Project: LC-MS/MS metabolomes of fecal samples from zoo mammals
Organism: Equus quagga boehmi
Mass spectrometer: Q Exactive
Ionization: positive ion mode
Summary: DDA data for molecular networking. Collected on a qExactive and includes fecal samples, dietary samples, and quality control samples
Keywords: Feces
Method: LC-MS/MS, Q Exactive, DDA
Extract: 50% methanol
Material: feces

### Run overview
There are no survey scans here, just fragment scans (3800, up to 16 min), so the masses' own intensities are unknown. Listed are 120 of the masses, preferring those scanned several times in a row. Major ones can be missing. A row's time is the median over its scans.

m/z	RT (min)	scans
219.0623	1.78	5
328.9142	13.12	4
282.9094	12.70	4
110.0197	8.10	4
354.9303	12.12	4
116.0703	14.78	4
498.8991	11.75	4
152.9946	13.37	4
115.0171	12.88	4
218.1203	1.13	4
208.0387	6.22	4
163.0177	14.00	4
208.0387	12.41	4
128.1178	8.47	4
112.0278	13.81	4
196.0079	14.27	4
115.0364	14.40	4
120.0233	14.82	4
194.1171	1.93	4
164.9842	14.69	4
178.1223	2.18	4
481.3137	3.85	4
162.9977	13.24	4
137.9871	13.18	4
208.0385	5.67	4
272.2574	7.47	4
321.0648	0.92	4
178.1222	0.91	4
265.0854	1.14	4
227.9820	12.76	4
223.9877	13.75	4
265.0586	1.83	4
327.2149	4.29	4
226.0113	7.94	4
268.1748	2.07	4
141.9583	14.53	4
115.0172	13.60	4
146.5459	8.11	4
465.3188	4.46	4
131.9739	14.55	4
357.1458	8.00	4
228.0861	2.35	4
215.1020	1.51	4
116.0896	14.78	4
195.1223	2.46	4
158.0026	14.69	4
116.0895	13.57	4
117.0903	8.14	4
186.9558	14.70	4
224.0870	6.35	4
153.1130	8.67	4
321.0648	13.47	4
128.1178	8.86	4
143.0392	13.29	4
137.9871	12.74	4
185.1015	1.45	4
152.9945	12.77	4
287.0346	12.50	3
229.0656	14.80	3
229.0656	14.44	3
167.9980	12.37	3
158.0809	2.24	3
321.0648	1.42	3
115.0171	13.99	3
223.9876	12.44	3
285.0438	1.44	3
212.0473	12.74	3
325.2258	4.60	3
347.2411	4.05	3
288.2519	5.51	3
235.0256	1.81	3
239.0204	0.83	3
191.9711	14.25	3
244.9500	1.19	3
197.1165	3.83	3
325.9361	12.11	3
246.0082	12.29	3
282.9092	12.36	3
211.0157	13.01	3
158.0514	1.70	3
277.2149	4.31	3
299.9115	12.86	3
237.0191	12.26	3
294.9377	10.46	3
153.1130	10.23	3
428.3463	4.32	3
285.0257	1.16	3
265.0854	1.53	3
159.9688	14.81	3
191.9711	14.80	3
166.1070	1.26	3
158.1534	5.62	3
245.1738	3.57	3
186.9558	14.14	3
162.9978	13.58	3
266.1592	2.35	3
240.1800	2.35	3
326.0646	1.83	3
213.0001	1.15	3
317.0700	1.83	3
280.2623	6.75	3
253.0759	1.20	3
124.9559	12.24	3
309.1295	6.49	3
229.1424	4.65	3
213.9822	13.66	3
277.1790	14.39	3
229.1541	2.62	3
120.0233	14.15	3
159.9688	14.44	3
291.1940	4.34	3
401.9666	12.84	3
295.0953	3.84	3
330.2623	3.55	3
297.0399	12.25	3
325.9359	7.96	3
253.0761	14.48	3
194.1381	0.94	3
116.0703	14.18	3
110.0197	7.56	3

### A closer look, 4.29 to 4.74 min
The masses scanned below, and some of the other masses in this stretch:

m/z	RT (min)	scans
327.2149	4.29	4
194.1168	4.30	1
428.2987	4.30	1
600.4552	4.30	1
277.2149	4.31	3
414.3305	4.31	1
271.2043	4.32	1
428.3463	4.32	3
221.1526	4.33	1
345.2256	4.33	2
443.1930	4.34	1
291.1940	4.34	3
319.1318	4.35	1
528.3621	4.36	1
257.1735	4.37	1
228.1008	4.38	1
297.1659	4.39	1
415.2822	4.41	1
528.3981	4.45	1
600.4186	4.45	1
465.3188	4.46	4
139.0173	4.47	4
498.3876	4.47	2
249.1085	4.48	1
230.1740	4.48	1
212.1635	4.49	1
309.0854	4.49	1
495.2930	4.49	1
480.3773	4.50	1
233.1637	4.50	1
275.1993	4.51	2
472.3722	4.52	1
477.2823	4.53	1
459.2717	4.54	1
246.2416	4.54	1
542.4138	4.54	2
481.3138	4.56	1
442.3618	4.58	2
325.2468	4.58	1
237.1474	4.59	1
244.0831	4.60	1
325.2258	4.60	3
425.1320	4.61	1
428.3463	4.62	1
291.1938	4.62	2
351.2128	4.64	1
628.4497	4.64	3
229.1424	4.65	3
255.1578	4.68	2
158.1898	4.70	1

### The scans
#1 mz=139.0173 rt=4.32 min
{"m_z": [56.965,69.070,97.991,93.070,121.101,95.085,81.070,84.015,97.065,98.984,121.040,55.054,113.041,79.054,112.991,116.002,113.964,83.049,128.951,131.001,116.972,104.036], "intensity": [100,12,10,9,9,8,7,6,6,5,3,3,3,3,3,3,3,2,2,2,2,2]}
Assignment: Reads as calcium adduct ion (CaC4H7N2O+). Estimated probability 0.92.

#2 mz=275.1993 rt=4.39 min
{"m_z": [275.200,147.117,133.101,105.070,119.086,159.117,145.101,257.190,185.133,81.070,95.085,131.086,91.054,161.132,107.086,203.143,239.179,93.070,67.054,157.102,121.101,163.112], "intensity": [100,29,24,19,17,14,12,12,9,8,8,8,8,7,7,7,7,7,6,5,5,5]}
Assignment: The ion is C18H27O2+. Estimated probability 1.00.
Annotated peaks:
  275.200 C18H27O2+ precursor
  257.190 C18H25O+
  239.179 C18H23+
  203.143 C14H19O+
  185.133 C14H17+
  163.112 C11H15O+
  161.132 C12H17+
  159.117 C12H15+
  157.102 C12H13+
  147.117 C11H15+
  145.101 C11H13+
  133.101 C10H13+
  131.086 C10H11+
  121.101 C9H13+
  119.086 C9H11+
  107.086 C8H11+
  105.070 C8H9+
  95.085 C7H11+
  93.070 C7H9+
  91.054 C7H7+
  81.070 C6H9+
  67.054 C5H7+

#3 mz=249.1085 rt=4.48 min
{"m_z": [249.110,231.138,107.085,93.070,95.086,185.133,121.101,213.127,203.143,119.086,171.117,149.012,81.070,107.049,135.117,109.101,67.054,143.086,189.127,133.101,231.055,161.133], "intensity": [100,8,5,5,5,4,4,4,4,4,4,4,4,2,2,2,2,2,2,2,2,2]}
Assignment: C12H18NaO4+; most likely C12H18O4 as [M+Na]+. No structure assigned. Another ion of the same compound would help confirm this. Estimated probability 0.83.
Annotated peaks:
  249.110 C12H18NaO4+ precursor
  143.086 C11H11+
  135.117 C10H15+
  133.101 C10H13+
  121.101 C9H13+
  119.086 C9H11+
  109.101 C8H13+
  107.085 C8H11+
  107.049 C7H7O+
  95.086 C7H11+
  93.070 C7H9+
  81.070 C6H9+
  67.054 C5H7+

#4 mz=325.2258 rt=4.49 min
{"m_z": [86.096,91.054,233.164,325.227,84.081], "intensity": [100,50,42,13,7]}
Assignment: Level 2: Denatonium | C21H29N2O | [M]+ | CC[N+](CC)(CC(=O)Nc1c(C)cccc1C)Cc1ccccc1.
Annotated peaks:
  325.227 C21H29N2O+ precursor
  233.164 C14H21N2O+
  91.054 C7H7+ benzyl/tropylium
  86.096 C5H12N+
  84.081 C5H10N+

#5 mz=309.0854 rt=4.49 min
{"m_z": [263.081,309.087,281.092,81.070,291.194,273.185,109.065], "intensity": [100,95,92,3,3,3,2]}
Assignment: Likely Flazin, O=C(O)c1cc2c([nH]c3ccccc32)c(-c2ccc(CO)o2)n1 (C17H12N2O4, [M+H]+). Estimated probability 0.75.
Annotated peaks:
  309.087 C17H13N2O4+ precursor
  281.092 C16H13N2O3+
  263.081 C16H11N2O2+
Ranked candidates for C17H12N2O4 [M+H]+:
  Flazin, O=C(O)c1cc2c([nH]c3ccccc32)c(-c2ccc(CO)o2)n1 75%
  something else 25%

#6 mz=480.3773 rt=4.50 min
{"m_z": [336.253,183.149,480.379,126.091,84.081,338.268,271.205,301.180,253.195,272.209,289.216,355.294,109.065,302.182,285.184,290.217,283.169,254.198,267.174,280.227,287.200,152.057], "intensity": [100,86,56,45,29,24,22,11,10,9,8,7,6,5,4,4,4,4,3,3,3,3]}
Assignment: Best ion formula, uncertain: C27H50N3O4+. Another ion of the same compound would help confirm this. Estimated probability 0.80.
Annotated peaks:
  480.379 C27H50N3O4+ precursor
  355.294 C20H39N2O3+
  338.268 C20H36NO3+
  336.253 C20H34NO3+
  289.216 C19H29O2+
  253.195 C19H25+
  183.149 C10H19N2O+
  126.091 C7H12NO+
  109.065 C7H9O+
  84.081 C5H10N+

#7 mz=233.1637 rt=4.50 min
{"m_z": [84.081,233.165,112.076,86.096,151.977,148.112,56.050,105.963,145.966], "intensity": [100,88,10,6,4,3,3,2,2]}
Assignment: C14H21N2O+; most likely C14H20N2O as [M+H]+. No structure assigned. Estimated probability 0.90.
Annotated peaks:
  233.165 C14H21N2O+ precursor
  112.076 C6H10NO+
  86.096 C5H12N+
  84.081 C5H10N+
Ranked candidates for C14H20N2O [M+H]+:
  Cc1cccc(C)c1NC(=O)CN(C)C1CC1 (in silico) 10%
  something else 90%

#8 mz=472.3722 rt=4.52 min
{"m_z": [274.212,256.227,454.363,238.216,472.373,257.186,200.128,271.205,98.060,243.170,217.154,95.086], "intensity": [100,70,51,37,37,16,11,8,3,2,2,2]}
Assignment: Best ion formula, uncertain: C25H50N3O5+. This scan alone may not settle the call. Estimated probability 0.66.
Annotated peaks:
  472.373 C25H50N3O5+ precursor
  454.363 C25H48N3O4+
  274.212 C13H28N3O3+
  257.186 C13H25N2O3+
  256.227 C15H30NO2+
  238.216 C15H28NO+
  200.128 C10H18NO3+

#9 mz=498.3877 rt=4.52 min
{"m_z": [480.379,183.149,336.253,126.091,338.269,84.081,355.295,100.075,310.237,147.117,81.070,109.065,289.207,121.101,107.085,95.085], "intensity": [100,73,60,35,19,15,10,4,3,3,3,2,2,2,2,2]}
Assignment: Best ion formula, uncertain: C27H52N3O5+. Estimated probability 0.83.
Annotated peaks:
  480.379 C27H50N3O4+
  355.295 C20H39N2O3+
  338.269 C20H36NO3+
  336.253 C20H34NO3+
  183.149 C10H19N2O+
  126.091 C7H12NO+
  84.081 C5H10N+

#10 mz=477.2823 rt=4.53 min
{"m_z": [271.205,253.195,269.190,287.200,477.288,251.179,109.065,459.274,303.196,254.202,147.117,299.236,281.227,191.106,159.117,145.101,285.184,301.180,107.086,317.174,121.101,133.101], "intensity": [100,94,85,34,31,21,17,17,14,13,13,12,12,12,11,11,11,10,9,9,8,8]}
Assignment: Best ion formula, uncertain: C27H41O7+. Estimated probability 0.76.
Annotated peaks:
  477.288 C27H41O7+ precursor
  459.274 C27H39O6+
  317.174 C19H25O4+
  303.196 C19H27O3+
  301.180 C19H25O3+
  299.236 C21H31O+
  287.200 C19H27O2+
  285.184 C19H25O2+
  281.227 C21H29+
  271.205 C19H27O+
  269.190 C19H25O+
  254.202 C19H26+•
  253.195 C19H25+
  251.179 C19H23+
  191.106 C12H15O2+
  159.117 C12H15+
  147.117 C11H15+
  145.101 C11H13+
  133.101 C10H13+
  121.101 C9H13+
  109.065 C7H9O+
  107.086 C8H11+

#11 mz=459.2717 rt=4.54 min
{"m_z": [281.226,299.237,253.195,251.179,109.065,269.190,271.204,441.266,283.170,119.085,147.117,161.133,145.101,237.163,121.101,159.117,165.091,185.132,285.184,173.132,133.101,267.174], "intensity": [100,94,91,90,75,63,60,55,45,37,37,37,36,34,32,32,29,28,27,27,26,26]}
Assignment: By mass alone: 173.132 C13H17+, 165.091 C10H13O2+, 161.133 C12H17+, 159.117 C12H15+, 147.117 C11H15+, 145.101 C11H13+, 133.101 C10H13+, 121.101 C9H13+, 119.085 C9H11+, 109.065 C7H9O+.

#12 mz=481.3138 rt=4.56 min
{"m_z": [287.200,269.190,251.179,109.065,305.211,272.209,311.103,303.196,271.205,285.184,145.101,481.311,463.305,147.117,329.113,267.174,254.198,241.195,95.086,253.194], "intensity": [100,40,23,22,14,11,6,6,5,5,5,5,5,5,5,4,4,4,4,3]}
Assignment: C27H45O7+; most likely C27H44O7 as [M+H]+. No structure assigned. Estimated probability 0.90. Class: Steroids and steroid derivatives.
Annotated peaks:
  481.311 C27H45O7+ precursor
  463.305 C27H43O6+
  305.211 C19H29O3+
  303.196 C19H27O3+
  287.200 C19H27O2+
  271.205 C19H27O+
  251.179 C19H23+
  147.117 C11H15+
  145.101 C11H13+
  109.065 C7H9O+

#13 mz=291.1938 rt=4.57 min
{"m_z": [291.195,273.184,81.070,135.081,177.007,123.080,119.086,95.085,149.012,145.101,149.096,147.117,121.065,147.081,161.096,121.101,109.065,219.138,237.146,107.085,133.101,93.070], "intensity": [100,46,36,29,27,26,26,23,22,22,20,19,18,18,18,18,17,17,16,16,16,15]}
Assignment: The ion is C18H27O3+. Estimated probability 1.00.
Annotated peaks:
  291.195 C18H27O3+ precursor
  273.184 C18H25O2+
  219.138 C14H19O2+
  161.096 C11H13O+
  149.096 C10H13O+
  147.117 C11H15+
  147.081 C10H11O+
  145.101 C11H13+
  135.081 C9H11O+
  133.101 C10H13+
  123.080 C8H11O+
  121.101 C9H13+
  121.065 C8H9O+
  119.086 C9H11+
  109.065 C7H9O+
  107.085 C8H11+
  95.085 C7H11+
  93.070 C7H9+
  81.070 C6H9+

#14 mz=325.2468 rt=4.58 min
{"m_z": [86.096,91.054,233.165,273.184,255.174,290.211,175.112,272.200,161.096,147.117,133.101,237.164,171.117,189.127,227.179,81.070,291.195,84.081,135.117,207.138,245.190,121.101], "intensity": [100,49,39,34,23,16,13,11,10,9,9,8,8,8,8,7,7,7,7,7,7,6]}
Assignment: Neutral losses: H2O + NH3 to 290.211. By mass alone: 147.117 C11H15+, 135.117 C10H15+, 133.101 C10H13+, 121.101 C9H13+, 91.054 C7H7+, 86.096 C5H12N+, 84.081 C5H10N+, 81.070 C6H9+. Possible markers: 91.054 (benzyl or tropylium), 86.096 (leucine or isoleucine immonium). Tentative formulas, best first: C18H33N2O3+, score 0.13.

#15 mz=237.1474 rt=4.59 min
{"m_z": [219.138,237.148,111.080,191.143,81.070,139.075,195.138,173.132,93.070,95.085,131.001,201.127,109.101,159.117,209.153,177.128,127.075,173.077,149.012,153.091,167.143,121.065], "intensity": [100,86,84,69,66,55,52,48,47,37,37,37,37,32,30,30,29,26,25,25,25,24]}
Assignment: The ion is C14H21O3+. Estimated probability 1.00.
Annotated peaks:
  237.148 C14H21O3+ precursor
  219.138 C14H19O2+
  209.153 C13H21O2+
  201.127 C14H17O+
  195.138 C12H19O2+
  191.143 C13H19O+
  177.128 C12H17O+
  173.132 C13H17+
  167.143 C11H19O+
  159.117 C12H15+
  153.091 C9H13O2+
  139.075 C8H11O2+
  127.075 C7H11O2+
  121.065 C8H9O+
  111.080 C7H11O+
  109.101 C8H13+
  95.085 C7H11+
  93.070 C7H9+
  81.070 C6H9+

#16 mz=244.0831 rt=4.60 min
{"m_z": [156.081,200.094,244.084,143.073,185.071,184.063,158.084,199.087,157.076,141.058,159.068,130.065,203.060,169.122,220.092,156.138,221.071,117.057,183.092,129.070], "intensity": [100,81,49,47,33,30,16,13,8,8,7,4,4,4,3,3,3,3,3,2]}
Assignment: Neutral losses: CO2 to 200.094, C2H4O2 to 184.063, C3H2O3 to 158.084.

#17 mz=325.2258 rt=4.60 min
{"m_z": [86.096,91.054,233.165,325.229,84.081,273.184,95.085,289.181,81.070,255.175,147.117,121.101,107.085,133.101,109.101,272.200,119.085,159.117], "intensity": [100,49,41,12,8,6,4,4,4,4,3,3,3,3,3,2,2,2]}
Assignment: Likely Denatonium, CC[N+](CC)(CC(=O)Nc1c(C)cccc1C)Cc1ccccc1 (C21H29N2O, [M]+). Estimated probability 0.88.
Annotated peaks:
  325.229 C21H29N2O+ precursor
  233.165 C14H21N2O+
  95.085 C7H11+
  91.054 C7H7+ benzyl/tropylium
  86.096 C5H12N+
  84.081 C5H10N+
Ranked candidates for C21H29N2O [M]+:
  Denatonium, CC[N+](CC)(CC(=O)Nc1c(C)cccc1C)Cc1ccccc1 88%
  something else 12%

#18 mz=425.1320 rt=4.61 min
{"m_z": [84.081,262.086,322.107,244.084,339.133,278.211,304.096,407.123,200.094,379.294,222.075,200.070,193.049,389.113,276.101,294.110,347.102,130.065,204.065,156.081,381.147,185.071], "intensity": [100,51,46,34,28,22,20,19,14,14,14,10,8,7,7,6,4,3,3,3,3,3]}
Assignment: Neutral losses: H2O to 407.123, C3H2O3 to 339.133. Tentative formulas, best first: C22H21N2O7+, score 0.72; C14H25N4O9S+, score 0.16. If right, neutral C22H20N2O7, [M+H]+. Under C22H21N2O7+: assigned product ions: 407.123 C22H19N2O6+, 389.113 C22H17N2O5+, 339.133 C19H19N2O4+, 322.107 C19H16NO4+, 304.096 C19H14NO3+, 262.086 C17H12NO2+, 222.075 C11H12NO4+, 200.070 C12H10NO2+, 193.049 C10H9O4+, 84.081 C5H10N+.

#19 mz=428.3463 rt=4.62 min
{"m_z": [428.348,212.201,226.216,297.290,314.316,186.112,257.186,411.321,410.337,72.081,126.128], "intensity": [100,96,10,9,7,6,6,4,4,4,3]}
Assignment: C23H46N3O4+; most likely C23H45N3O4 as [M+H]+. No structure assigned. Estimated probability 0.92.
Annotated peaks:
  428.348 C23H46N3O4+ precursor
  411.321 C23H43N2O4+
  410.337 C23H44N3O3+
  314.316 C18H40N3O+
  297.290 C18H37N2O+
  257.186 C13H25N2O3+
  226.216 C14H28NO+
  212.201 C13H26NO+
  186.112 C9H16NO3+
Ranked candidates for C23H45N3O4 [M+H]+:
  CCCCCCCCCC(=O)NCCCCNCCCCNC(=O)CCCC(=O)O (in silico) 13%
  something else 87%

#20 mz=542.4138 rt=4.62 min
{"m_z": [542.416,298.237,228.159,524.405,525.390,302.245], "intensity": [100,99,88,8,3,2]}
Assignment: C29H56N3O6+; most likely C29H55N3O6 as [M+H]+. No structure assigned. Estimated probability 0.96.
Annotated peaks:
  542.416 C29H56N3O6+ precursor
  524.405 C29H54N3O5+
  298.237 C17H32NO3+
  228.159 C12H22NO3+

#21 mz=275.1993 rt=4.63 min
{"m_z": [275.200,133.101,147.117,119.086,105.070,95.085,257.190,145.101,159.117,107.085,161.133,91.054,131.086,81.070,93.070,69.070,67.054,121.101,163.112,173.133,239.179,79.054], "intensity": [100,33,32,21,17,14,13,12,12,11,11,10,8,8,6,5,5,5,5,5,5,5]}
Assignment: The ion is C18H27O2+. Estimated probability 1.00.
Annotated peaks:
  275.200 C18H27O2+ precursor
  257.190 C18H25O+
  239.179 C18H23+
  173.133 C13H17+
  163.112 C11H15O+
  161.133 C12H17+
  159.117 C12H15+
  147.117 C11H15+
  145.101 C11H13+
  133.101 C10H13+
  131.086 C10H11+
  121.101 C9H13+
  119.086 C9H11+
  107.085 C8H11+
  105.070 C8H9+
  95.085 C7H11+
  93.070 C7H9+
  91.054 C7H7+
  81.070 C6H9+
  79.054 C6H7+
  69.070 C5H9+
  67.054 C5H7+

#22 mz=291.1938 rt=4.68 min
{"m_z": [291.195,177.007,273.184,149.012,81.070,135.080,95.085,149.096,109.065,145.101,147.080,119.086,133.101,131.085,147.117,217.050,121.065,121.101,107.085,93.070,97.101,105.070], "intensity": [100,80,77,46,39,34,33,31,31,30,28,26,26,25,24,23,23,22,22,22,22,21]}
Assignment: The ion is C18H27O3+. Estimated probability 1.00.
Annotated peaks:
  291.195 C18H27O3+ precursor
  273.184 C18H25O2+
  149.096 C10H13O+
  147.117 C11H15+
  147.080 C10H11O+
  145.101 C11H13+
  135.080 C9H11O+
  133.101 C10H13+
  131.085 C10H11+
  121.101 C9H13+
  121.065 C8H9O+
  119.086 C9H11+
  109.065 C7H9O+
  107.085 C8H11+
  105.070 C8H9+
  97.101 C7H13+
  95.085 C7H11+
  93.070 C7H9+
  81.070 C6H9+

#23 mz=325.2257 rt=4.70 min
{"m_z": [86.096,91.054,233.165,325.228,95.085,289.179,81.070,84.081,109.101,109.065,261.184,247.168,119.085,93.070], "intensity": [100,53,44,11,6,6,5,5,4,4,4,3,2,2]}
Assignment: Likely Denatonium, CC[N+](CC)(CC(=O)Nc1c(C)cccc1C)Cc1ccccc1 (C21H29N2O, [M]+). Estimated probability 0.88. Class: Carboxylic acids and derivatives.
Annotated peaks:
  325.228 C21H29N2O+ precursor
  233.165 C14H21N2O+
  109.101 C8H13+
  95.085 C7H11+
  91.054 C7H7+ benzyl/tropylium
  86.096 C5H12N+
  84.081 C5H10N+
  81.070 C6H9+
Ranked candidates for C21H29N2O [M]+:
  Denatonium, CC[N+](CC)(CC(=O)Nc1c(C)cccc1C)Cc1ccccc1 88%
  something else 12%

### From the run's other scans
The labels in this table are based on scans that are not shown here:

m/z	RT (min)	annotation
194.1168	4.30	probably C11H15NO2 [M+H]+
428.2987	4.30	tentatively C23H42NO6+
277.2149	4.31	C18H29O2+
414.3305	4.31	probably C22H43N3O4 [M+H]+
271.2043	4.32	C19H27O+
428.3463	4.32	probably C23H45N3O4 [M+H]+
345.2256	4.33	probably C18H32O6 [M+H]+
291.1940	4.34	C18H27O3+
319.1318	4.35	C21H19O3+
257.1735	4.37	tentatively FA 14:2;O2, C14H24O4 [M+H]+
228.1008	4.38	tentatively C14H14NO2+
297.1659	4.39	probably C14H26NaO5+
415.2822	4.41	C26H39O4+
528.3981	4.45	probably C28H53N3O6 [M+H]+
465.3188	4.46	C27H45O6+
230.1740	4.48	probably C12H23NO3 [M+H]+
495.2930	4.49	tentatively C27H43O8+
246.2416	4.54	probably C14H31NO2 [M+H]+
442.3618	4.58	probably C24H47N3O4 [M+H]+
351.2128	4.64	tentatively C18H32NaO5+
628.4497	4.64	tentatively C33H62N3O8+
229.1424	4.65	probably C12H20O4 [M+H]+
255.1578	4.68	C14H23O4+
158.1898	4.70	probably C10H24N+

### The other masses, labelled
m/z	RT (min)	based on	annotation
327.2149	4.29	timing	probably [M+H-H2O]+ of the molecule that gives 345.2256 (C18H32O6)
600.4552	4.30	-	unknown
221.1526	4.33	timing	probably [M+H-2H2O]+ of the molecule that gives 257.1735 (tentatively FA 14:2;O2)
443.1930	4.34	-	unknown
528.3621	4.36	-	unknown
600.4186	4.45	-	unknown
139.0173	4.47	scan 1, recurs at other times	probably a calcium adduct ion (perhaps background, or a peak's tail)
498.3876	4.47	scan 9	tentatively C27H52N3O5+
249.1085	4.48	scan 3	probably C12H18O4 [M+Na]+
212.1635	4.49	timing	probably [M+H-H2O]+ of the molecule that gives 230.1740 (C12H23NO3)
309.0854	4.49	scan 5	likely Flazin, C17H12N2O4 [M+H]+
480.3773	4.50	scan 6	tentatively C27H50N3O4+
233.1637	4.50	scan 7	probably C14H20N2O [M+H]+
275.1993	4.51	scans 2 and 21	C18H27O2+
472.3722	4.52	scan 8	tentatively C25H50N3O5+
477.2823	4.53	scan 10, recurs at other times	tentatively C27H41O7+ (perhaps background, or a peak's tail)
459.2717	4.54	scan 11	unknown
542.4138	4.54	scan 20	probably C29H55N3O6 [M+H]+
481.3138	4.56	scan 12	probably C27H44O7 [M+H]+
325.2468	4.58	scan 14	unknown
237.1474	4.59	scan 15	C14H21O3+
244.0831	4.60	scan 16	unknown
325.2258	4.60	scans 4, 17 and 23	putatively Denatonium, C21H29N2O [M]+, usually a lab contaminant
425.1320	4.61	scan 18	unknown
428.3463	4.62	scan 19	probably C23H45N3O4 [M+H]+
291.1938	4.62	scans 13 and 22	C18H27O3+

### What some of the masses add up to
- At 4.33 min, 2 masses probably come from one molecule, C18H32O6: 345.2256 [M+H]+ and 327.2149 [M+H-H2O]+.
- At 4.37 min, 2 masses probably come from one molecule, tentatively FA 14:2;O2 (C14H24O4): 257.1735 [M+H]+ and 221.1526 [M+H-2H2O]+.
- At 4.48 min, 2 masses probably come from one molecule, C12H23NO3: 230.1740 [M+H]+ and 212.1635 [M+H-H2O]+.